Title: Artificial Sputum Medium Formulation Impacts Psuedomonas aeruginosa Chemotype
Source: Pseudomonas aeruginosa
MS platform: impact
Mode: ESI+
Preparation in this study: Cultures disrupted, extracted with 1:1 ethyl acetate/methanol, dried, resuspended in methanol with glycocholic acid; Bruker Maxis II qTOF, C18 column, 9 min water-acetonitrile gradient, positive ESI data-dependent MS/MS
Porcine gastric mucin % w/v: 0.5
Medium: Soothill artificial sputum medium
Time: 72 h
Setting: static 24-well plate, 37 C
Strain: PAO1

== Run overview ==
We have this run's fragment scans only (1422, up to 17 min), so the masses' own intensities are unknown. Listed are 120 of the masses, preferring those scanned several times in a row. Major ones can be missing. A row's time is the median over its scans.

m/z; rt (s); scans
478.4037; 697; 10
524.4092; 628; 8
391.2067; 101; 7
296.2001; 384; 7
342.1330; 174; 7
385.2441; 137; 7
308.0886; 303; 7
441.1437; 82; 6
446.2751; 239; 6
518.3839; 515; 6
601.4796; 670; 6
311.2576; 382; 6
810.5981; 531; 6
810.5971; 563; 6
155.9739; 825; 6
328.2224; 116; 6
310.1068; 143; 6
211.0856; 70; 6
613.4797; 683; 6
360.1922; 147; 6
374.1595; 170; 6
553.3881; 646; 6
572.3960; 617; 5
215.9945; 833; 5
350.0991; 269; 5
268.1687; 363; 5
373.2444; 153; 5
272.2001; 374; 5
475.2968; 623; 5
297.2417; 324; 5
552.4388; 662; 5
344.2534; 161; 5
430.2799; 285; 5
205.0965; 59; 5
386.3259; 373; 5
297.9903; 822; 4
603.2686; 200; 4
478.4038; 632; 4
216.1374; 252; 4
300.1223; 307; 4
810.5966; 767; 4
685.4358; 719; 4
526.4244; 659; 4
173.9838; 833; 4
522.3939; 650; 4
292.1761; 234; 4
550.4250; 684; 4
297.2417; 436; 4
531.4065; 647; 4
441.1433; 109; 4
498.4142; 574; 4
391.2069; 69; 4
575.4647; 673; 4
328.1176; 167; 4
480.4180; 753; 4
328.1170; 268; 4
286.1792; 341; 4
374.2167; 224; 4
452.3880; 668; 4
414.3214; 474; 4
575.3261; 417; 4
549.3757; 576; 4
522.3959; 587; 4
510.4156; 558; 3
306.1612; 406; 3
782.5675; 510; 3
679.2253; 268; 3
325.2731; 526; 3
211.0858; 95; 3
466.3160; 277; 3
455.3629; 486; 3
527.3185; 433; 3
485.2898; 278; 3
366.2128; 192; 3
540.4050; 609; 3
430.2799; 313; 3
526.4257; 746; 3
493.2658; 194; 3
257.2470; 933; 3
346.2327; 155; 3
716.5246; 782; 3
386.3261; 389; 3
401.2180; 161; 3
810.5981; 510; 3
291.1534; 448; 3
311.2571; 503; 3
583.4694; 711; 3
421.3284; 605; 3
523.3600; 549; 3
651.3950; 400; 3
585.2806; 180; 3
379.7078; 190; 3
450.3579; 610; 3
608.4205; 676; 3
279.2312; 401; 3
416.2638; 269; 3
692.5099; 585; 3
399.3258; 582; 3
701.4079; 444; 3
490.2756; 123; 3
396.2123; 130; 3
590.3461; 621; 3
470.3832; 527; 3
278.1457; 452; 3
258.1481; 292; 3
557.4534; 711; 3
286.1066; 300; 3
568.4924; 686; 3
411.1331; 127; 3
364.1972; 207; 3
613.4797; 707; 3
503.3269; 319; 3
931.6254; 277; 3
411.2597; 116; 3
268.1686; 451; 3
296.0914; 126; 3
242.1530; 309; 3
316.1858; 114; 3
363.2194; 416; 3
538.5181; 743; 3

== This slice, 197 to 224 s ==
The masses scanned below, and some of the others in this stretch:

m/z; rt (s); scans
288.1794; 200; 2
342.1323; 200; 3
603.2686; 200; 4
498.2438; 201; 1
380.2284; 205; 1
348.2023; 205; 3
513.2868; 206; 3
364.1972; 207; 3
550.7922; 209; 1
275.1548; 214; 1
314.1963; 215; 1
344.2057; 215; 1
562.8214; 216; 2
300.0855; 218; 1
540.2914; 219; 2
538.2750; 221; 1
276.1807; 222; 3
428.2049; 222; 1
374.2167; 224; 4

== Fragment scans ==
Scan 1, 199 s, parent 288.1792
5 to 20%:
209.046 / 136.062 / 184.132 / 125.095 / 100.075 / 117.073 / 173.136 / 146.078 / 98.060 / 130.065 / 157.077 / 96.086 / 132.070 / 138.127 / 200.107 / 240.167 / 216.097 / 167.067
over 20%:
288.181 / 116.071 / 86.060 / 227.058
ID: Ion C14H26NO5+, likely [M+H]+ of C14H25NO5; structure open.
Peak assignments: 288.181 C14H26NO5+ precursor; 200.107 C13H14NO+; 184.132 C10H18NO2+; 138.127 C9H16N+; 130.065 C9H8N+; 125.095 C8H13O+; 116.071 C5H10NO2+; 100.075 C5H10NO+; 98.060 C5H8NO+; 86.060 C4H8NO+

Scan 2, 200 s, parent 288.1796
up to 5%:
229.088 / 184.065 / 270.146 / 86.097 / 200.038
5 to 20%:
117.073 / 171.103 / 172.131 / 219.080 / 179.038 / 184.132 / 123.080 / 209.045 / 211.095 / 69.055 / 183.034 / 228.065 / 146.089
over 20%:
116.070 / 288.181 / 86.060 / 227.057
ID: Ion C14H26NO5+, likely [M+H]+ of C14H25NO5; structure open.
Peak assignments: 288.181 C14H26NO5+ precursor; 211.095 C11H15O4+; 184.132 C10H18NO2+; 123.080 C8H11O+; 116.070 C5H10NO2+; 86.097 C5H12N+; 86.060 C4H8NO+

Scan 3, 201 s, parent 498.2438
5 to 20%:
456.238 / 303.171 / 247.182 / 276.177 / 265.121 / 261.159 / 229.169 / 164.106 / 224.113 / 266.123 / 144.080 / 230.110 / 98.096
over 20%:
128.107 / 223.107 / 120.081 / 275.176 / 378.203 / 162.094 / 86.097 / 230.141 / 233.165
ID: Ion formula probably C23H36N3O9+.
Peak assignments: 303.171 C17H23N2O3+; 275.176 C16H23N2O2+; 266.123 C10H20NO7+; 265.121 C18H17O2+; 261.159 C15H21N2O2+; 233.165 C14H21N2O+; 230.141 C14H18N2O+•; 230.110 C18H14+•; 229.169 C15H21N2+; 223.107 C11H15N2O3+; 164.106 C10H14NO+; 144.080 C10H10N+; 128.107 C7H14NO+; 120.081 C8H10N+; 98.096 C6H12N+; 86.097 C5H12N+

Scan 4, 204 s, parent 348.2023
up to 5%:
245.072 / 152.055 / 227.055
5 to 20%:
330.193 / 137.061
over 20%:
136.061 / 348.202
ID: Ion C17H26N5O3+, likely [M+H]+ of C17H25N5O3; structure open.
Candidates for C17H25N5O3 [M+H]+, with the chance of each: O=C(O)CCCCCCCCCCC(=O)Nc1ncnc2nc[nH]c12 (in silico), p=0.16; none of these, p=0.84
Peak assignments: 348.202 C17H26N5O3+ precursor; 330.193 C17H24N5O2+ (H2O lost); 136.061 C5H6N5+

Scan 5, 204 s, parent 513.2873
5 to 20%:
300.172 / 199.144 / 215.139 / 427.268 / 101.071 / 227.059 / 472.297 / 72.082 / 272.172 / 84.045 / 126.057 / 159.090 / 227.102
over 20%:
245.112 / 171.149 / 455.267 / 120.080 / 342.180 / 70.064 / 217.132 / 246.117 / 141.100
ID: Small ions: 171.149 C9H19N2O+, 120.080 C8H10N+, 101.071 C4H9N2O+, 84.045 C4H6NO+, 70.064 C4H8N+. Commonly read as 120.080 (phenylalanine immonium), 70.064 (proline immonium), though other structures fit.

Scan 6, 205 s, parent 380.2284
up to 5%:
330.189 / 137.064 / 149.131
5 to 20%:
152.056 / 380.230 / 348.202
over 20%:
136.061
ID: No confident match or formula.

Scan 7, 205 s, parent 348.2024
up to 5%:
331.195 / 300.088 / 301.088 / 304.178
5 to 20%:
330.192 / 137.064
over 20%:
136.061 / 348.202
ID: Ion C17H26N5O3+, likely [M+H]+ of C17H25N5O3; structure open. Likely class: Imidazopyrimidines.
Peak assignments: 348.202 C17H26N5O3+ precursor; 330.192 C17H24N5O2+ (H2O lost); 136.061 C5H6N5+

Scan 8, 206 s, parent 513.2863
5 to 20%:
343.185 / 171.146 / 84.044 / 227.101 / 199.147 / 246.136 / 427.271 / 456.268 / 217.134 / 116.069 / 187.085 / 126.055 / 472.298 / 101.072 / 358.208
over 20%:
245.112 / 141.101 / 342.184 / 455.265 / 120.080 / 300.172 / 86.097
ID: Small ions: 120.080 C8H10N+, 86.097 C5H12N+, 84.044 C4H6NO+. Commonly read as 120.080 (phenylalanine immonium), 86.097 (leucine or isoleucine immonium), 84.044 (glutamate or glutamine fragment), though other structures fit.

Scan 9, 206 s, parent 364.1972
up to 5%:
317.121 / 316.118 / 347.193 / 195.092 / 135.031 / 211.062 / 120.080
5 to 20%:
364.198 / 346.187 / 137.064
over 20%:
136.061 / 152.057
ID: Ion C17H26N5O4+, likely [M+H]+ of C17H25N5O4; structure open.
Peak assignments: 364.198 C17H26N5O4+ precursor; 346.187 C17H24N5O3+ (H2O lost); 152.057 C5H6N5O+; 136.061 C5H6N5+

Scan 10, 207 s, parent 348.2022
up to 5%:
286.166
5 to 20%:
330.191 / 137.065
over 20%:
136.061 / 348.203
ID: Ion C17H26N5O3+, likely [M+H]+ of C17H25N5O3; structure open.
Candidates for C17H25N5O3 [M+H]+, with the chance of each: O=C(O)CCCCCCCCCCC(=O)Nc1ncnc2nc[nH]c12 (in silico), p=0.16; none of these, p=0.84
Peak assignments: 348.203 C17H26N5O3+ precursor; 330.191 C17H24N5O2+ (H2O lost); 136.061 C5H6N5+

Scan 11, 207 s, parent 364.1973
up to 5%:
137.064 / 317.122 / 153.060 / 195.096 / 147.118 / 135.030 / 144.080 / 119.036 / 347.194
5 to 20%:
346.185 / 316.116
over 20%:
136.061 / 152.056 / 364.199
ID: Ion C17H26N5O4+, likely [M+H]+ of C17H25N5O4; structure open.
Peak assignments: 364.199 C17H26N5O4+ precursor; 346.185 C17H24N5O3+ (H2O lost); 152.056 C5H6N5O+; 136.061 C5H6N5+

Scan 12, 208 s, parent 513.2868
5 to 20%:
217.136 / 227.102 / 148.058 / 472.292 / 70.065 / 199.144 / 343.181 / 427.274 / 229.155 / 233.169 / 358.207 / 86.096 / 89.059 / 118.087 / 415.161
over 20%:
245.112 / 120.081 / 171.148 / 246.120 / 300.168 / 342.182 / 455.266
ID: Small ions: 120.081 C8H10N+, 118.087 C5H12NO2+, 89.059 C4H9O2+, 86.096 C5H12N+, 70.065 C4H8N+. Commonly read as 120.081 (phenylalanine immonium), 70.065 (proline immonium), though other structures fit.

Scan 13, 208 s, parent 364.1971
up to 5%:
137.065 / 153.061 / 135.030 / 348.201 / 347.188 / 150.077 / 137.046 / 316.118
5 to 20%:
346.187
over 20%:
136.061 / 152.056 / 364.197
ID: Ion C17H26N5O4+, likely [M+H]+ of C17H25N5O4; structure open.
Peak assignments: 364.197 C17H26N5O4+ precursor; 346.187 C17H24N5O3+ (H2O lost); 152.056 C5H6N5O+; 136.061 C5H6N5+

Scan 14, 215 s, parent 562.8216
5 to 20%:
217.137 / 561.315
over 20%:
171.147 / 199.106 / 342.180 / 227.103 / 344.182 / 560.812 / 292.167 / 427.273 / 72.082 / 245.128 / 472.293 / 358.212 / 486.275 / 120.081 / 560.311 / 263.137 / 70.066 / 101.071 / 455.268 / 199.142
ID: Small ions: 120.081 C8H10N+, 101.071 C4H9N2O+, 70.066 C4H8N+. Commonly read as 120.081 (phenylalanine immonium), 70.066 (proline immonium), though other structures fit.

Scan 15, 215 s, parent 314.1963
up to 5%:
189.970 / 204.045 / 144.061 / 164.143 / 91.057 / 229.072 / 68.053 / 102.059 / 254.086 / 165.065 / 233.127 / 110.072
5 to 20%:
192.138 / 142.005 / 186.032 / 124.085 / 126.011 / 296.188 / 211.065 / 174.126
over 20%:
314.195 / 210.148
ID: Small ions: 164.143 C11H18N+.

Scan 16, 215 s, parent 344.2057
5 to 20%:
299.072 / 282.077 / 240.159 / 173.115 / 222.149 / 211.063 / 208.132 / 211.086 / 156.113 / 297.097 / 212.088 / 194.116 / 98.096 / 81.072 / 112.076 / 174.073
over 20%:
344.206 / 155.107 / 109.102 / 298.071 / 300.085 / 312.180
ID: Ion C17H30NO6+, likely [M+H]+ of C17H29NO6; structure open.

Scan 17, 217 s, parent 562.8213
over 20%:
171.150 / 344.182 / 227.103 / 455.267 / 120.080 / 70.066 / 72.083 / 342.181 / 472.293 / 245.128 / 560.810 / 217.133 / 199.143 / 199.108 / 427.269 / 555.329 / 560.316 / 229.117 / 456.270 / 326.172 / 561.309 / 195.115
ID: Small ions: 171.150 C9H19N2O+, 120.080 C8H10N+, 70.066 C4H8N+. Commonly read as 120.080 (phenylalanine immonium), 70.066 (proline immonium), though other structures fit.

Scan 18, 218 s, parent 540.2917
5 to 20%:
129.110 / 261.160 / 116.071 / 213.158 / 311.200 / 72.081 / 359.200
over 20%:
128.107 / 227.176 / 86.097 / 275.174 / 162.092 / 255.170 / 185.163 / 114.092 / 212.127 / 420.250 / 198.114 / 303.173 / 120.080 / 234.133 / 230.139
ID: Small ions: 120.080 C8H10N+, 116.071 C5H10NO2+, 86.097 C5H12N+, 72.081 C4H10N+. Commonly read as 120.080 (phenylalanine immonium), 86.097 (leucine or isoleucine immonium), though other structures fit.

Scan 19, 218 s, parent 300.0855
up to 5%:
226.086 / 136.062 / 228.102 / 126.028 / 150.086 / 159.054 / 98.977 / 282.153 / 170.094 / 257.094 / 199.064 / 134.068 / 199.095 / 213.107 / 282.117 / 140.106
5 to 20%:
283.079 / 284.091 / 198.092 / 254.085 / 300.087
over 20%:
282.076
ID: Ion C16H14NO5+, likely [M+H]+ of C16H13NO5; structure open. This scan alone may not settle the call.
Peak assignments: 300.087 C16H14NO5+ precursor; 282.076 C16H12NO4+ (H2O lost); 228.102 C14H14NO2+ (C2O3 lost); 226.086 C14H12NO2+ (C2H2O3 lost)

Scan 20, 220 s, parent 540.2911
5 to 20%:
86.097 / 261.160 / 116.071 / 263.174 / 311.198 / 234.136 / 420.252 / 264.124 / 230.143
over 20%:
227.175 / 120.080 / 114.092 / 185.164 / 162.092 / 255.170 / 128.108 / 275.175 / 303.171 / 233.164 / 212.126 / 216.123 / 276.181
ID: Small ions: 120.080 C8H10N+, 116.071 C5H10NO2+, 114.092 C6H12NO+. Commonly read as 120.080 (phenylalanine immonium), though other structures fit.

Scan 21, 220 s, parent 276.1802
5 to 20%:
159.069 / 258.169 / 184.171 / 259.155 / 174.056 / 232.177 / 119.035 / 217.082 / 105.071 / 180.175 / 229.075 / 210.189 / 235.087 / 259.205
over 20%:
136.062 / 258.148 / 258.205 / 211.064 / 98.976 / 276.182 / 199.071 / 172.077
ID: Precursor loses H2O to 258.169.

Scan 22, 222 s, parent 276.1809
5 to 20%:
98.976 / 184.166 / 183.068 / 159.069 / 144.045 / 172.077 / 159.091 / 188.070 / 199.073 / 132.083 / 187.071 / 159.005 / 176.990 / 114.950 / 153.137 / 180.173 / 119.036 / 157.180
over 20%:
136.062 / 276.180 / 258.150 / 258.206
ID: Ion formula probably C13H26NO5+. The call may need more than this one scan.

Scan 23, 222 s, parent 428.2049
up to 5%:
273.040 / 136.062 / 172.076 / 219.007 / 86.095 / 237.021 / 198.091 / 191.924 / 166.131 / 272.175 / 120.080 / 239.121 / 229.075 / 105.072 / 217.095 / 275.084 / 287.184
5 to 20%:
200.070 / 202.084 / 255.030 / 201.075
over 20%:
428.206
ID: Small ions: 120.080 C8H10N+.

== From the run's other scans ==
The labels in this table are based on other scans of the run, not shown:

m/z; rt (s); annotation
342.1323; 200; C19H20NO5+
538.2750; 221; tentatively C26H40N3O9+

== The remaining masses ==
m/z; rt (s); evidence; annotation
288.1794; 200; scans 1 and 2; probably C14H25NO5 [M+H]+
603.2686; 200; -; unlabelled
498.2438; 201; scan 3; tentatively C23H36N3O9+
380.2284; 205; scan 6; unlabelled
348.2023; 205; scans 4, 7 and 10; probably C17H25N5O3 [M+H]+
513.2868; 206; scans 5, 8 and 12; unlabelled
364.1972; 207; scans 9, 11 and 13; probably C17H25N5O4 [M+H]+
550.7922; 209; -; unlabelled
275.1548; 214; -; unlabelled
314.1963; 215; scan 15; unlabelled
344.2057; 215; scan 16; probably C17H29NO6 [M+H]+
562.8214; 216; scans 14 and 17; unlabelled
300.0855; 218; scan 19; probably C16H13NO5 [M+H]+
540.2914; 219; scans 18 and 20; unlabelled
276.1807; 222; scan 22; tentatively C13H26NO5+
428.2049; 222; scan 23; unlabelled
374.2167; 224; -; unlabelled